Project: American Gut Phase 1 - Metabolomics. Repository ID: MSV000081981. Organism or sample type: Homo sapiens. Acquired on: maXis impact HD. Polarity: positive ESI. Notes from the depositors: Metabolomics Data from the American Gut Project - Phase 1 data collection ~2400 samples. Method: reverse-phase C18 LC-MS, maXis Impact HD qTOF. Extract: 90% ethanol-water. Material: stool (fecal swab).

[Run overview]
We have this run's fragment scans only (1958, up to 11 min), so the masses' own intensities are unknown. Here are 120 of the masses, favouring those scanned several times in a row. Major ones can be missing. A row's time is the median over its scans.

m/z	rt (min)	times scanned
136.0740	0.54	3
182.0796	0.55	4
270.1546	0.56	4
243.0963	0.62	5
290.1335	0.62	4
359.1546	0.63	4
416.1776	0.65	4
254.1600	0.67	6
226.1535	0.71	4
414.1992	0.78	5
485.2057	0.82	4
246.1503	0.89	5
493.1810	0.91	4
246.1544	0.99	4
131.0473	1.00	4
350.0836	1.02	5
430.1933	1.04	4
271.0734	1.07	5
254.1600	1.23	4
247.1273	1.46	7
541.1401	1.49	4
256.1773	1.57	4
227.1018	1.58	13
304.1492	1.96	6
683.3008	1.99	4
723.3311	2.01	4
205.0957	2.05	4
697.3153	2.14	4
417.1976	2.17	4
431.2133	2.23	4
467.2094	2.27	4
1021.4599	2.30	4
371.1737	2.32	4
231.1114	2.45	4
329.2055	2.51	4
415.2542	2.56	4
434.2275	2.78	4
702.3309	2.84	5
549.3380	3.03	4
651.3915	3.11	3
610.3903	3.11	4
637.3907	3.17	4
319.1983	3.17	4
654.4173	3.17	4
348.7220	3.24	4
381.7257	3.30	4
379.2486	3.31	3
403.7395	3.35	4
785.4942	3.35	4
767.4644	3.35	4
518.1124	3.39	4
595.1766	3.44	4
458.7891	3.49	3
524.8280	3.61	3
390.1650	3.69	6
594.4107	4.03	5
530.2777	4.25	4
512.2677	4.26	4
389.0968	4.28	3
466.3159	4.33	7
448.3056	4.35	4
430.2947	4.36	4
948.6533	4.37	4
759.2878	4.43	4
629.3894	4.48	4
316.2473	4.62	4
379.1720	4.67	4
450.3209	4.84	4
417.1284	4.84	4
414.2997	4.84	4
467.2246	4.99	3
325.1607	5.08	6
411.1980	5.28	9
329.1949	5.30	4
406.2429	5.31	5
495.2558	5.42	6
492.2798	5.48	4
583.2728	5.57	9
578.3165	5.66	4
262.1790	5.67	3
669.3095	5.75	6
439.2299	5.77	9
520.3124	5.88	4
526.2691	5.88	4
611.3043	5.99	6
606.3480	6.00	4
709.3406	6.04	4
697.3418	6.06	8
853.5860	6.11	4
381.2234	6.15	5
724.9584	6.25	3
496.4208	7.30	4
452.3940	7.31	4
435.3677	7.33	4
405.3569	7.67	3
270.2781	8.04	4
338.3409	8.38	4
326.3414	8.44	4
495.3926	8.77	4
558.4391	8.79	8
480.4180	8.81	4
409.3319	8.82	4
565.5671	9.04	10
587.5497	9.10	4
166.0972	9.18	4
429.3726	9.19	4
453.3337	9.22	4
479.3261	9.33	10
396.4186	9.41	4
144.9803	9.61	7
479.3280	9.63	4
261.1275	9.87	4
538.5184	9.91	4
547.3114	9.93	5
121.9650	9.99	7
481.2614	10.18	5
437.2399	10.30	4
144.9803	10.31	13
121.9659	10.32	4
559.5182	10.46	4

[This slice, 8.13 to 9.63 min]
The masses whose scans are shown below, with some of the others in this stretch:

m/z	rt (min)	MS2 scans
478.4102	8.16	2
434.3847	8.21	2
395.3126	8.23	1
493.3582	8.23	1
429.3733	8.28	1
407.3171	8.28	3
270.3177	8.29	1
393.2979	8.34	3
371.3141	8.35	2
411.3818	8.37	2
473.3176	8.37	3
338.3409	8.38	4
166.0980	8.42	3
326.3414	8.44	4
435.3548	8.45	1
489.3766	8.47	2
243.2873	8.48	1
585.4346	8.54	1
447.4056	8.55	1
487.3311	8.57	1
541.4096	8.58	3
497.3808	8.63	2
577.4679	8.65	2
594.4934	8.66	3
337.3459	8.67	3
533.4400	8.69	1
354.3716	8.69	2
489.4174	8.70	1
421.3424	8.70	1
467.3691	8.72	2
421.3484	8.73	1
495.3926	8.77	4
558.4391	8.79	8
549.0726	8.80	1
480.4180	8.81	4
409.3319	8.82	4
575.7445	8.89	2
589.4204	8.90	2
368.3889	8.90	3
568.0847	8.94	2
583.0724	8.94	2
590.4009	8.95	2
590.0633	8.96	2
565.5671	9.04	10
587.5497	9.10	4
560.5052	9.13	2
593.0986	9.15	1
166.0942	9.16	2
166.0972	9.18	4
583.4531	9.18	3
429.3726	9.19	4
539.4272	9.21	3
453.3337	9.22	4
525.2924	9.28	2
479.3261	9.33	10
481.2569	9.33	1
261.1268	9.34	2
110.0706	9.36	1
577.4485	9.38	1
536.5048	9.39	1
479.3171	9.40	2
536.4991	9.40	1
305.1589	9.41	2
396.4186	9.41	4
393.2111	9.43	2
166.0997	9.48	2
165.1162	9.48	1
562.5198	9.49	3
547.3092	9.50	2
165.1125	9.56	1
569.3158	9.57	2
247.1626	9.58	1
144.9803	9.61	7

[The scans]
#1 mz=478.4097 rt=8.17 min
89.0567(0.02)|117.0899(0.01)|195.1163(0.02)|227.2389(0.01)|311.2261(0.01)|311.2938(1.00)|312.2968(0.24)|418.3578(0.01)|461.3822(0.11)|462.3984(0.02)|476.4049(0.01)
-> Ion formula C26H56NO6+; adduct and structure open. Much of the strong signal is not assigned to this ion.

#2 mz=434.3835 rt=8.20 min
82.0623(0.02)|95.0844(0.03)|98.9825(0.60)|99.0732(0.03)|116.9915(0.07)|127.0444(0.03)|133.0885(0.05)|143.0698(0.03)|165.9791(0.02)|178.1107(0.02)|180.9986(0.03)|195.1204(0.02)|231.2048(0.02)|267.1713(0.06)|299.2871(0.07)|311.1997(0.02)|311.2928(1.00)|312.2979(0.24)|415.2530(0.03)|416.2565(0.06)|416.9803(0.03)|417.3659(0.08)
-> Ion formula C24H52NO5+; adduct and structure open. Much of the strong signal is not assigned to this ion.

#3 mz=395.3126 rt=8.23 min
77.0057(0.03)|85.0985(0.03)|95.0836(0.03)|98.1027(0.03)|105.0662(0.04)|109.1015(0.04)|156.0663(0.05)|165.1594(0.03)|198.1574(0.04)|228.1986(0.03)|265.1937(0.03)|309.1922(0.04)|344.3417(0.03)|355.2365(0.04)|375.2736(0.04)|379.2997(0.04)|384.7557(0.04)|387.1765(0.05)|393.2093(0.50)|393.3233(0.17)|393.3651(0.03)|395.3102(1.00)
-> Tentative composition C24H43O4+. This scan alone may not settle the call.

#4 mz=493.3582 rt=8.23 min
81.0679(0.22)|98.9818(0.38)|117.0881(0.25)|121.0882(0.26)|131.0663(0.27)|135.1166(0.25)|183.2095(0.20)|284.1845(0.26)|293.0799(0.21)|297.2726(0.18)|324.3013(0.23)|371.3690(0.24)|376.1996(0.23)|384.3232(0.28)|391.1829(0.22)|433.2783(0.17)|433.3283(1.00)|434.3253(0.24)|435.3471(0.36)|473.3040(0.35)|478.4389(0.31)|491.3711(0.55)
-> Tentative composition C26H53O6S+. This scan alone may not settle the call.

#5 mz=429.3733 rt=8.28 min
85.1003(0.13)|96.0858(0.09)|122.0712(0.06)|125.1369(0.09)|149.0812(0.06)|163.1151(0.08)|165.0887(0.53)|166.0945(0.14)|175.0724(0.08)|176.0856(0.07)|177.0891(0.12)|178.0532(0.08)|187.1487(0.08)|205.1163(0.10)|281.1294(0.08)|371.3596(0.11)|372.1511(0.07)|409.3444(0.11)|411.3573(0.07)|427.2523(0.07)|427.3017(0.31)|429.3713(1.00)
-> Tentative composition C29H49O2+.

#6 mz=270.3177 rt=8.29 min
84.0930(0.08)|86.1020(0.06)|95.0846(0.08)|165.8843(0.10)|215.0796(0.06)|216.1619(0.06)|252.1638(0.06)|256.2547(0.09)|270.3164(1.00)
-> Tentative composition C18H40N+. This scan alone may not settle the call.

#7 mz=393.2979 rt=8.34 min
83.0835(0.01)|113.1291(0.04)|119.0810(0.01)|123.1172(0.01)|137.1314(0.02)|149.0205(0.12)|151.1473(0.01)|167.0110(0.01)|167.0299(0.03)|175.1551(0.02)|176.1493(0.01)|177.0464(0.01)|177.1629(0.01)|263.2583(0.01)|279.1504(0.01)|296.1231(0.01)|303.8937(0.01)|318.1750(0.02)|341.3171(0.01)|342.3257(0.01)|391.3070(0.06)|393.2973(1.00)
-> [M+Na]+ of C22H42O4; best candidate, uncertain: Di(2-ethylhexyl) adipate, CCCCC(CC)COC(=O)CCCCC(=O)OCC(CC)CCCC. This ion alone may not settle the call.
Assigned peaks:
393.2973: C22H42NaO4+ (precursor)
177.1629: C13H21+
167.0299: C6H8NaO4+
151.1473: C11H19+
137.1314: C10H17+
123.1172: C9H15+
83.0835: C6H11+

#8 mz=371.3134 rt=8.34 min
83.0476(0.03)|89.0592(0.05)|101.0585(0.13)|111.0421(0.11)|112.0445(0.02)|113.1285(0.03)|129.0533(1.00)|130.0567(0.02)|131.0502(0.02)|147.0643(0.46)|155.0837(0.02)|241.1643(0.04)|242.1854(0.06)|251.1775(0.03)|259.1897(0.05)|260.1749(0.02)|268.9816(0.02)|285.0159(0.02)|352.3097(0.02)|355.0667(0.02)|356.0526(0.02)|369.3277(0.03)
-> Appears at about the same time as scan 7, and together they fit one molecule, C22H42O4, as [M+Na]+ there and [M+H]+ here. [M+H]+ of C22H42O4; best candidate, uncertain: Di(2-ethylhexyl) adipate, CCCCC(CC)COC(=O)CCCCC(=O)OCC(CC)CCCC.
Ranked candidates for C22H42O4 [M+H]+:
Di(2-ethylhexyl) adipate, CCCCC(CC)COC(=O)CCCCC(=O)OCC(CC)CCCC (0.70)
bis(2,2,4-trimethylpentyl) hexanedioate, CC(C)CC(C)(C)COC(=O)CCCCC(=O)OCC(C)(C)CC(C)C (0.05)
Dioctyl adipate, CCCCCCCCOC(=O)CCCCC(=O)OCCCCCCCC (0.04)
not listed (0.21)
Assigned peaks:
259.1897: C14H27O4+
147.0643: C6H11O4+
129.0533: C6H9O3+
111.0421: C6H7O2+
101.0585: C5H9O2+

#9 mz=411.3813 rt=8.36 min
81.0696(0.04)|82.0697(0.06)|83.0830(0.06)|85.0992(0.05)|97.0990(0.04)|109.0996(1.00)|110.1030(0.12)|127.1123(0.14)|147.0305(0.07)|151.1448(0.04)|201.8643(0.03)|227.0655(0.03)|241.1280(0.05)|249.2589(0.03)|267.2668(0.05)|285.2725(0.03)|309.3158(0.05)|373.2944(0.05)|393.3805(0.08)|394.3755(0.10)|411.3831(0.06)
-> Ion formula C26H51O3+; adduct and structure open.
Assigned peaks:
411.3831: C26H51O3+ (precursor)
309.3158: C21H41O+
267.2668: C18H35O+
127.1123: C8H15O+
109.0996: C8H13+
97.0990: C7H13+
85.0992: C6H13+
83.0830: C6H11+
81.0696: C6H9+

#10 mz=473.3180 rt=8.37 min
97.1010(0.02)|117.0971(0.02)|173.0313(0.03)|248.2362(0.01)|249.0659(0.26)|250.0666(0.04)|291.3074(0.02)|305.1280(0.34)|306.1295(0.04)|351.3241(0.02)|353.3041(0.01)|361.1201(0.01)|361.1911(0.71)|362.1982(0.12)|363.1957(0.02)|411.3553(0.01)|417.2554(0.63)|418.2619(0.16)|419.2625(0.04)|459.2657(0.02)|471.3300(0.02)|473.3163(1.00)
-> Ion C29H46O3P+, likely [M+H]+ of C29H45O3P; structure open.
Ranked candidates for C29H45O3P [M+H]+:
CC(C)(C)c1ccc(OP(C)(=O)Oc2ccc(C(C)(C)C)cc2C(C)(C)C)c(C(C)(C)C)c1 (0.25)
bis(2,4-ditert-butylphenyl) methyl phosphite, COP(Oc1ccc(C(C)(C)C)cc1C(C)(C)C)Oc1ccc(C(C)(C)C)cc1C(C)(C)C (0.14)
Cc1cc(C(C)(C)C)c(OP(O)Oc2ccc(C(C)(C)C)cc2C(C)(C)C)c(C(C)(C)C)c1 (0.11)
not listed (0.50)
Assigned peaks:
473.3163: C29H46O3P+ (precursor)
417.2554: C25H38O3P+ (C4H8 lost)
361.1911: C21H30O3P+
305.1280: C17H22O3P+

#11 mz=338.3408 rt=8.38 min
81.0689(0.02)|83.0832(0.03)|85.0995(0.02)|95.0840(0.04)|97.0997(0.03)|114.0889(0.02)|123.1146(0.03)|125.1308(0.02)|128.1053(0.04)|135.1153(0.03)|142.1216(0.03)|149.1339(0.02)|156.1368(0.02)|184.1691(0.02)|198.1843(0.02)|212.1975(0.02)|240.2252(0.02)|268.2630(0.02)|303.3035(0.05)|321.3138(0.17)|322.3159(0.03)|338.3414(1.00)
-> Tentatively the lipid FA 22:1 amide (C22H43NO, [M+H]+).
Assigned peaks:
338.3414: C22H44NO+ (precursor)
321.3138: C22H41O+ (NH3 lost)
303.3035: C22H39+ (H2O + NH3 lost)
268.2630: C17H34NO+ (C5H10 lost)
212.1975: C13H26NO+
198.1843: C12H24NO+
184.1691: C11H22NO+
156.1368: C9H18NO+
142.1216: C8H16NO+
135.1153: C10H15+
128.1053: C7H14NO+
125.1308: C9H17+
123.1146: C9H15+
114.0889: C6H12NO+
97.0997: C7H13+
95.0840: C7H11+
85.0995: C6H13+
83.0832: C6H11+
81.0689: C6H9+

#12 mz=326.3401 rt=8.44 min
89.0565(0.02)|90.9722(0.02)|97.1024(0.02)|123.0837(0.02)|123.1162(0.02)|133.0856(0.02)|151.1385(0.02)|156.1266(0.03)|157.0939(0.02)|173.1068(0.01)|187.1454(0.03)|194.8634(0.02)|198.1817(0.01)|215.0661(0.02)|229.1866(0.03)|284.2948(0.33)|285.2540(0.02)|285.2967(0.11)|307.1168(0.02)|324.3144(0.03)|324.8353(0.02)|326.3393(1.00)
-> Ion formula C21H44NO+; adduct and structure open. This scan alone may not settle the call.
Ranked candidates for C21H43NO [M+H]+:
N-propyloctadecanamide, CCCCCCCCCCCCCCCCCC(=O)NCCC (0.12)
not listed (0.88)
Assigned peaks:
326.3393: C21H44NO+ (precursor)
284.2948: C18H38NO+ (C3H6 lost)
198.1817: C12H24NO+
123.1162: C9H15+
97.1024: C7H13+

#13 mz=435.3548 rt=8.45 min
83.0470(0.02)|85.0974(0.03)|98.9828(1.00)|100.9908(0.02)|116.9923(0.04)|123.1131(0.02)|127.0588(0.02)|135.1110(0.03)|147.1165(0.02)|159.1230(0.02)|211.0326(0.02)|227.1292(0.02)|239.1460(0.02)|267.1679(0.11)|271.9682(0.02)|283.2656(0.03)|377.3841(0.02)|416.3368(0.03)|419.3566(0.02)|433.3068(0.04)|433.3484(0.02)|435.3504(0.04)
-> Tentatively Tris(2-ethylhexyl)phosphate, CCCCC(CC)COP(=O)(OCC(CC)CCCC)OCC(CC)CCCC or a related isomer (C24H51O4P, [M+H]+). This scan alone may not settle the call.
Ranked candidates for C24H51O4P [M+H]+:
Tris(2-ethylhexyl)phosphate, CCCCC(CC)COP(=O)(OCC(CC)CCCC)OCC(CC)CCCC (0.35)
didodecyl hydrogen phosphate, CCCCCCCCCCCCOP(=O)(O)OCCCCCCCCCCCC (0.04)
trioctyl phosphate, CCCCCCCCOP(=O)(OCCCCCCCC)OCCCCCCCC (0.04)
not listed (0.57)
Assigned peaks:
267.1679: C12H28O4P+
98.9828: H4O4P+

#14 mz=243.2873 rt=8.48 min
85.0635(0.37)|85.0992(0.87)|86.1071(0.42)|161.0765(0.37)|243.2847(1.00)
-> Ion formula C16H36N+; adduct and structure open. The selected precursor is its M+1 isotope peak.

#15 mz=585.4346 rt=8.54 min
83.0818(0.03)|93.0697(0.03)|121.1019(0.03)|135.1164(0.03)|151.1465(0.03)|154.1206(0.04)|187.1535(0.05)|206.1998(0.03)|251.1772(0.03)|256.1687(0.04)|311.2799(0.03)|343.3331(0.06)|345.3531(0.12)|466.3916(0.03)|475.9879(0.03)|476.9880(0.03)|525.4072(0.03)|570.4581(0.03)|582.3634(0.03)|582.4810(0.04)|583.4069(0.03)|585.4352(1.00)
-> Tentative composition C31H62NaO8+. This scan alone may not settle the call.

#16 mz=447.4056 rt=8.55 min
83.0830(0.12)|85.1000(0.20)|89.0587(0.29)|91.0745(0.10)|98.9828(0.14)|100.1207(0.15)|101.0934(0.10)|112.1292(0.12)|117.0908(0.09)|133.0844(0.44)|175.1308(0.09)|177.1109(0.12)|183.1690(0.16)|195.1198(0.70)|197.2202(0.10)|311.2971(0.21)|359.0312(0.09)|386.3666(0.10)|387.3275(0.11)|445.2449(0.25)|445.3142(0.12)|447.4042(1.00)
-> Tentatively 2-[2-[2-(2-octadecoxyethoxy)ethoxy]ethoxy]ethanol, CCCCCCCCCCCCCCCCCCOCCOCCOCCOCCO or a related isomer (C26H54O5, [M+H]+). This scan alone may not settle the call.
Assigned peaks:
447.4042: C26H55O5+ (precursor)
195.1198: C8H19O5+
175.1308: C9H19O3+
117.0908: C6H13O2+
91.0745: C4H11O2+
85.1000: C6H13+
83.0830: C6H11+

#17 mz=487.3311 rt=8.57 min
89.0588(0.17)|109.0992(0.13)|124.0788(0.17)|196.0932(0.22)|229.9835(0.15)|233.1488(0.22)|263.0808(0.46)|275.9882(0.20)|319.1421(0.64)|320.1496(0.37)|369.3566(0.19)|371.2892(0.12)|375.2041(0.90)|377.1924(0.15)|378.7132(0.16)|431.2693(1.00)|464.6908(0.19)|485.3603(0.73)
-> Neutral losses: C4H8 to 431.2693. Fragments with one fitting formula: 89.0588 C4H9O2+. No confident formula. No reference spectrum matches.

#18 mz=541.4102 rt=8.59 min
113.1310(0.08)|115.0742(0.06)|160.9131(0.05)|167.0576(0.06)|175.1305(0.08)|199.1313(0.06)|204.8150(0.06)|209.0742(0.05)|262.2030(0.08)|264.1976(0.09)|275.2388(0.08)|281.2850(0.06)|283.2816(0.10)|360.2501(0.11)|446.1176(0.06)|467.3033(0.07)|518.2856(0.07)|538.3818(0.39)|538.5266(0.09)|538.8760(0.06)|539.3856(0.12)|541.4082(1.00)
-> Tentative composition C29H58NaO7+. This ion alone may not settle the call.

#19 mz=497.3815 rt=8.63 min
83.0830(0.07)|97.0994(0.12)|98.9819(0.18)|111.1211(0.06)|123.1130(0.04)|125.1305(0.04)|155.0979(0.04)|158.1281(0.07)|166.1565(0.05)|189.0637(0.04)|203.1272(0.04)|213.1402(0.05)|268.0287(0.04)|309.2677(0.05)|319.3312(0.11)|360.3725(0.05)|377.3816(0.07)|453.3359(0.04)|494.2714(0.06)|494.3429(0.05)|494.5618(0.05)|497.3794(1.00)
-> Fragments with one fitting formula: 125.1305 C9H17+, 97.0994 C7H13+, 83.0830 C6H11+. No confident formula. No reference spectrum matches.

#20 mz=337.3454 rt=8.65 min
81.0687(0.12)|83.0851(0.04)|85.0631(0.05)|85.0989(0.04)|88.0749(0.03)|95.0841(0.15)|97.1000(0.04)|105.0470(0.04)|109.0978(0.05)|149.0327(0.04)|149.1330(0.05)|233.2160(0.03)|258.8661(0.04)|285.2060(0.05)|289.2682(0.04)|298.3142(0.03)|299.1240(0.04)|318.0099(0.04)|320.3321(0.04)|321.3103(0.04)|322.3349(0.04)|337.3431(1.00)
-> Tentative composition C23H45O+. This scan alone may not settle the call.

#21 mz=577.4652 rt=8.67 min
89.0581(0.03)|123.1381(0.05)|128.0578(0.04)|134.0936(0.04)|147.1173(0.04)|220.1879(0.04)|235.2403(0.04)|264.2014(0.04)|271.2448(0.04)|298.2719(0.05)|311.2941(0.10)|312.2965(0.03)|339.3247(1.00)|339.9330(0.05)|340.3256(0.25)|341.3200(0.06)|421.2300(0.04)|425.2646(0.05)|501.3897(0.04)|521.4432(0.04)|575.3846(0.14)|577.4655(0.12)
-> Tentative composition C32H65O8+. This scan alone may not settle the call.
Assigned peaks:
577.4655: C32H65O8+ (precursor)
339.3247: C22H43O2+
311.2941: C20H39O2+
235.2403: C17H31+
147.1173: C11H15+

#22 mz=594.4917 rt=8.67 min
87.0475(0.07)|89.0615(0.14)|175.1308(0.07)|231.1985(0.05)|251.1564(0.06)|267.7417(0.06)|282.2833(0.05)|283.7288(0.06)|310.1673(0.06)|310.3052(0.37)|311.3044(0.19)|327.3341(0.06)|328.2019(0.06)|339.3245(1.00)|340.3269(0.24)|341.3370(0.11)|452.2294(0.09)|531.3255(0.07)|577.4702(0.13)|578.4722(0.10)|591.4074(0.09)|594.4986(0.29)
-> Tentative composition C32H68NO8+. This scan alone may not settle the call.

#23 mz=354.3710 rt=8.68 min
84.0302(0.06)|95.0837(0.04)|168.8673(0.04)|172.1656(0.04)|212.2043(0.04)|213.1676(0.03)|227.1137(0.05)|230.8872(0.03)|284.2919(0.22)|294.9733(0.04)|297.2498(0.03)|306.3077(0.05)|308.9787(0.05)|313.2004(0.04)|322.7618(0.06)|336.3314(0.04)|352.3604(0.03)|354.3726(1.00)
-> Ion formula C23H48NO+; adduct and structure open. This scan alone may not settle the call.

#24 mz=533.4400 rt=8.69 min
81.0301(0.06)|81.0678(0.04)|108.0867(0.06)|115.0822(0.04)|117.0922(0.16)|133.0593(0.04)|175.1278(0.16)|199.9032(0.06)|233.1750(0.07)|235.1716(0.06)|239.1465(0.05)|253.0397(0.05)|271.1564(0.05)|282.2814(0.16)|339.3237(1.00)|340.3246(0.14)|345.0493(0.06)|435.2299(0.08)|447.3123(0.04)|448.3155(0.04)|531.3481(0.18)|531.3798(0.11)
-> Ion C30H61O7+, likely [M+H]+ of C30H60O7; structure open. This scan alone may not settle the call.
Ranked candidates for C30H60O7 [M+H]+:
CCCCCCCCCCCCCCCCCCCC(=O)OCCOCCOCCOCCOCCO (in silico) (0.16)
not listed (0.84)
Assigned peaks:
339.3237: C22H43O2+
239.1465: C10H23O6+
233.1750: C12H25O4+

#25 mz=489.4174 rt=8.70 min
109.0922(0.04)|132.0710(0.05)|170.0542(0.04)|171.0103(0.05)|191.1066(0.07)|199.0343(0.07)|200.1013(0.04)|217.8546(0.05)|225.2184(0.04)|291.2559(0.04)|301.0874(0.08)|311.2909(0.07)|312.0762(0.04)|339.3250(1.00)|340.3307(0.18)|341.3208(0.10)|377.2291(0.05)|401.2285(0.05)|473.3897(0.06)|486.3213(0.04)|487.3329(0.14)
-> Tentative composition C28H57O6+. This scan alone may not settle the call.
Assigned peaks:
341.3208: C25H41+
339.3250: C22H43O2+
311.2909: C20H39O2+
191.1066: C12H15O2+

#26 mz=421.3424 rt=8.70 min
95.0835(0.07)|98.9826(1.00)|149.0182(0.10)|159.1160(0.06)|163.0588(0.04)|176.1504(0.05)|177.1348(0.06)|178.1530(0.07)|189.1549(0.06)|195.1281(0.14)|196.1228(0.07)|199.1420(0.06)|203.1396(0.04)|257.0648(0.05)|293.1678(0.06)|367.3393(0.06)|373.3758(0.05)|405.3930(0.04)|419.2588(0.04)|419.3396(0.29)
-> Tentative composition C28H46NaO+. This ion alone may not settle the call.
Assigned peaks:
159.1160: C12H15+

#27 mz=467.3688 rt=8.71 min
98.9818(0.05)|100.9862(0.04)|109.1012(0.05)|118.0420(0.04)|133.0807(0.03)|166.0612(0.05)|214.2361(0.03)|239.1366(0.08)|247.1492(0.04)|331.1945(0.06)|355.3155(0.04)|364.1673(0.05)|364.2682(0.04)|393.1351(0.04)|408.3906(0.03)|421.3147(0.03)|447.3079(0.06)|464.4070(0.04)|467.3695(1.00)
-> Tentative composition C26H52NaO5+. This ion alone may not settle the call.

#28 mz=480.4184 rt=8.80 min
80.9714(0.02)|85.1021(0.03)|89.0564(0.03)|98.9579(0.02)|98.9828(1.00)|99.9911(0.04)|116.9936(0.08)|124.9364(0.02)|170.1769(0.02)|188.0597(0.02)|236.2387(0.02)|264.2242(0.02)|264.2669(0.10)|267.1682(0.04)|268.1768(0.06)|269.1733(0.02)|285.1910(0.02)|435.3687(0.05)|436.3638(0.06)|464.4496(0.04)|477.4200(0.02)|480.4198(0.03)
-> Ion C26H59NO4P+, likely [M+NH4]+ of C26H55O4P; structure open. Class: Organic phosphoric acids and derivatives.
Assigned peaks:
480.4198: C26H59NO4P+ (precursor)
98.9828: H4O4P+

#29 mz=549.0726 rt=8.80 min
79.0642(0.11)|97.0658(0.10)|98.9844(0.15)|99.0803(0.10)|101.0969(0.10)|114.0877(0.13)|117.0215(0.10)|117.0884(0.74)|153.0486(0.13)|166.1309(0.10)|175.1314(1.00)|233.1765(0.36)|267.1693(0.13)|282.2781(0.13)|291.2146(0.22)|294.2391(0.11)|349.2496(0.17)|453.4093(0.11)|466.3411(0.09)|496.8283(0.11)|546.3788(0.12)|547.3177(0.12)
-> Fragments with one fitting formula: 101.0969 C6H13O+, 97.0658 C6H9O+. No confident formula. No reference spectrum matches.

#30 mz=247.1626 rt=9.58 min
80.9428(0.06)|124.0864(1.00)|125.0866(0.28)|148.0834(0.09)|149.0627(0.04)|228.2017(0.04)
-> Tentative composition C11H23N2O4+. This scan alone may not settle the call.

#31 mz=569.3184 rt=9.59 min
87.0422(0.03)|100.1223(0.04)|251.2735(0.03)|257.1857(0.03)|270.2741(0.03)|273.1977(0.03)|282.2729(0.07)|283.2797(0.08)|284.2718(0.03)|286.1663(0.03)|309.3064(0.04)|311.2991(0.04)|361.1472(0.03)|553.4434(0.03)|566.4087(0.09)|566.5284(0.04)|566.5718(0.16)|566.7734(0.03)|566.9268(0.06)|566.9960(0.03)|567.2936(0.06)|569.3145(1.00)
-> Fragments with one fitting formula: 87.0422 C4H7O2+. No confident formula. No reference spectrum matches.

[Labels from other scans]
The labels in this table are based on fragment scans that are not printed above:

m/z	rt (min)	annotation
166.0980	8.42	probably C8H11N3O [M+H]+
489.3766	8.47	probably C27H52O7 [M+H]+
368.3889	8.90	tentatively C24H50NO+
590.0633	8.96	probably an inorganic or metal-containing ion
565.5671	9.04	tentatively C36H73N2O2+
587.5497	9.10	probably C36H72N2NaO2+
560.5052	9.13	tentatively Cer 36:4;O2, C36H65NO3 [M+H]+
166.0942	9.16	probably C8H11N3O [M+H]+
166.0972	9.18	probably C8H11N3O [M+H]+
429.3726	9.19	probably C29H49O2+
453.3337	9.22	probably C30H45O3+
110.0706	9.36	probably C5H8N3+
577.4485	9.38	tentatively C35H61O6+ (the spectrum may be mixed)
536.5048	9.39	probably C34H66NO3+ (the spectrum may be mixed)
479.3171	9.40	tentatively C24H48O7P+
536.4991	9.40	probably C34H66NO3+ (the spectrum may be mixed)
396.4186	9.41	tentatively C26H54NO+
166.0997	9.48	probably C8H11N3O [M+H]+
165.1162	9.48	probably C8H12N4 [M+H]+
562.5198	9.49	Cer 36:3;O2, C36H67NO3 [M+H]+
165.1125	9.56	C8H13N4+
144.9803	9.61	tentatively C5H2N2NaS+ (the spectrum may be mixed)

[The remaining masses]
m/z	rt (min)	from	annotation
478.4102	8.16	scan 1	probably C26H56NO6+ (the spectrum may be mixed)
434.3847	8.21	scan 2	probably C24H52NO5+ (the spectrum may be mixed)
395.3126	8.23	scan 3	tentatively C24H43O4+
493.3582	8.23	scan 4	tentatively C26H53O6S+
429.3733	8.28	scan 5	tentatively C29H49O2+
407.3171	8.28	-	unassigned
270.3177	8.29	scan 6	tentatively C18H40N+
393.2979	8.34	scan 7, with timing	probably [M+Na]+ of the molecule that gives 371.3141 (tentatively Di(2-ethylhexyl) adipate), usually a lab contaminant
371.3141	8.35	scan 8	tentatively Di(2-ethylhexyl) adipate, C22H42O4 [M+H]+, usually a lab contaminant
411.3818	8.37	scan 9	C26H51O3+
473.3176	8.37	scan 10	probably C29H45O3P [M+H]+
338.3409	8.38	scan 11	tentatively FA 22:1 amide, C22H43NO [M+H]+, usually a lab contaminant
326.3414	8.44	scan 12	probably C21H44NO+
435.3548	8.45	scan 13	tentatively Tris(2-ethylhexyl)phosphate or an isomer, C24H51O4P [M+H]+, usually a lab contaminant
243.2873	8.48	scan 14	perhaps an isotope peak of C16H36N+
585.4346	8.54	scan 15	tentatively C31H62NaO8+
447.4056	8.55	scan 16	tentatively 2-[2-[2-(2-octadecoxyethoxy)ethoxy]ethoxy]ethanol or an isomer, C26H54O5 [M+H]+, usually a lab contaminant
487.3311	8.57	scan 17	unassigned
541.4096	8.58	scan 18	tentatively C29H58NaO7+
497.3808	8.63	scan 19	unassigned
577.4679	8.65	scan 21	tentatively C32H65O8+
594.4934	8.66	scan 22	tentatively C32H68NO8+
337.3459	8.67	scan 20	tentatively C23H45O+
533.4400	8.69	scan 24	probably C30H60O7 [M+H]+
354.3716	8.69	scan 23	probably C23H48NO+
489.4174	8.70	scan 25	tentatively C28H57O6+
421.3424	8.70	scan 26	tentatively C28H46NaO+
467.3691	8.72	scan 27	tentatively C26H52NaO5+
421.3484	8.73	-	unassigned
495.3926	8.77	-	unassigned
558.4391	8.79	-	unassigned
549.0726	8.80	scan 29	unassigned
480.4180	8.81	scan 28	probably C26H55O4P [M+NH4]+
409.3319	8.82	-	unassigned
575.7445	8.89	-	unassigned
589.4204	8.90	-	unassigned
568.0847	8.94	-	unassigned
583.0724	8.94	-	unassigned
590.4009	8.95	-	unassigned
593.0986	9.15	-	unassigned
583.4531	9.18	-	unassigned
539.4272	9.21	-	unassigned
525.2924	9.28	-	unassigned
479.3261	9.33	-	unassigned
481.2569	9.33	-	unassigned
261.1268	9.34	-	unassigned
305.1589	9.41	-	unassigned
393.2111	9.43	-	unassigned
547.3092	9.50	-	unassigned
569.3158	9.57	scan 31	unassigned
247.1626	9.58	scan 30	tentatively C11H23N2O4+

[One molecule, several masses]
- At 8.35 min, 2 masses probably come from one molecule, tentatively Di(2-ethylhexyl) adipate (C22H42O4), usually a lab contaminant: 371.3141 [M+H]+ and 393.2979 [M+Na]+.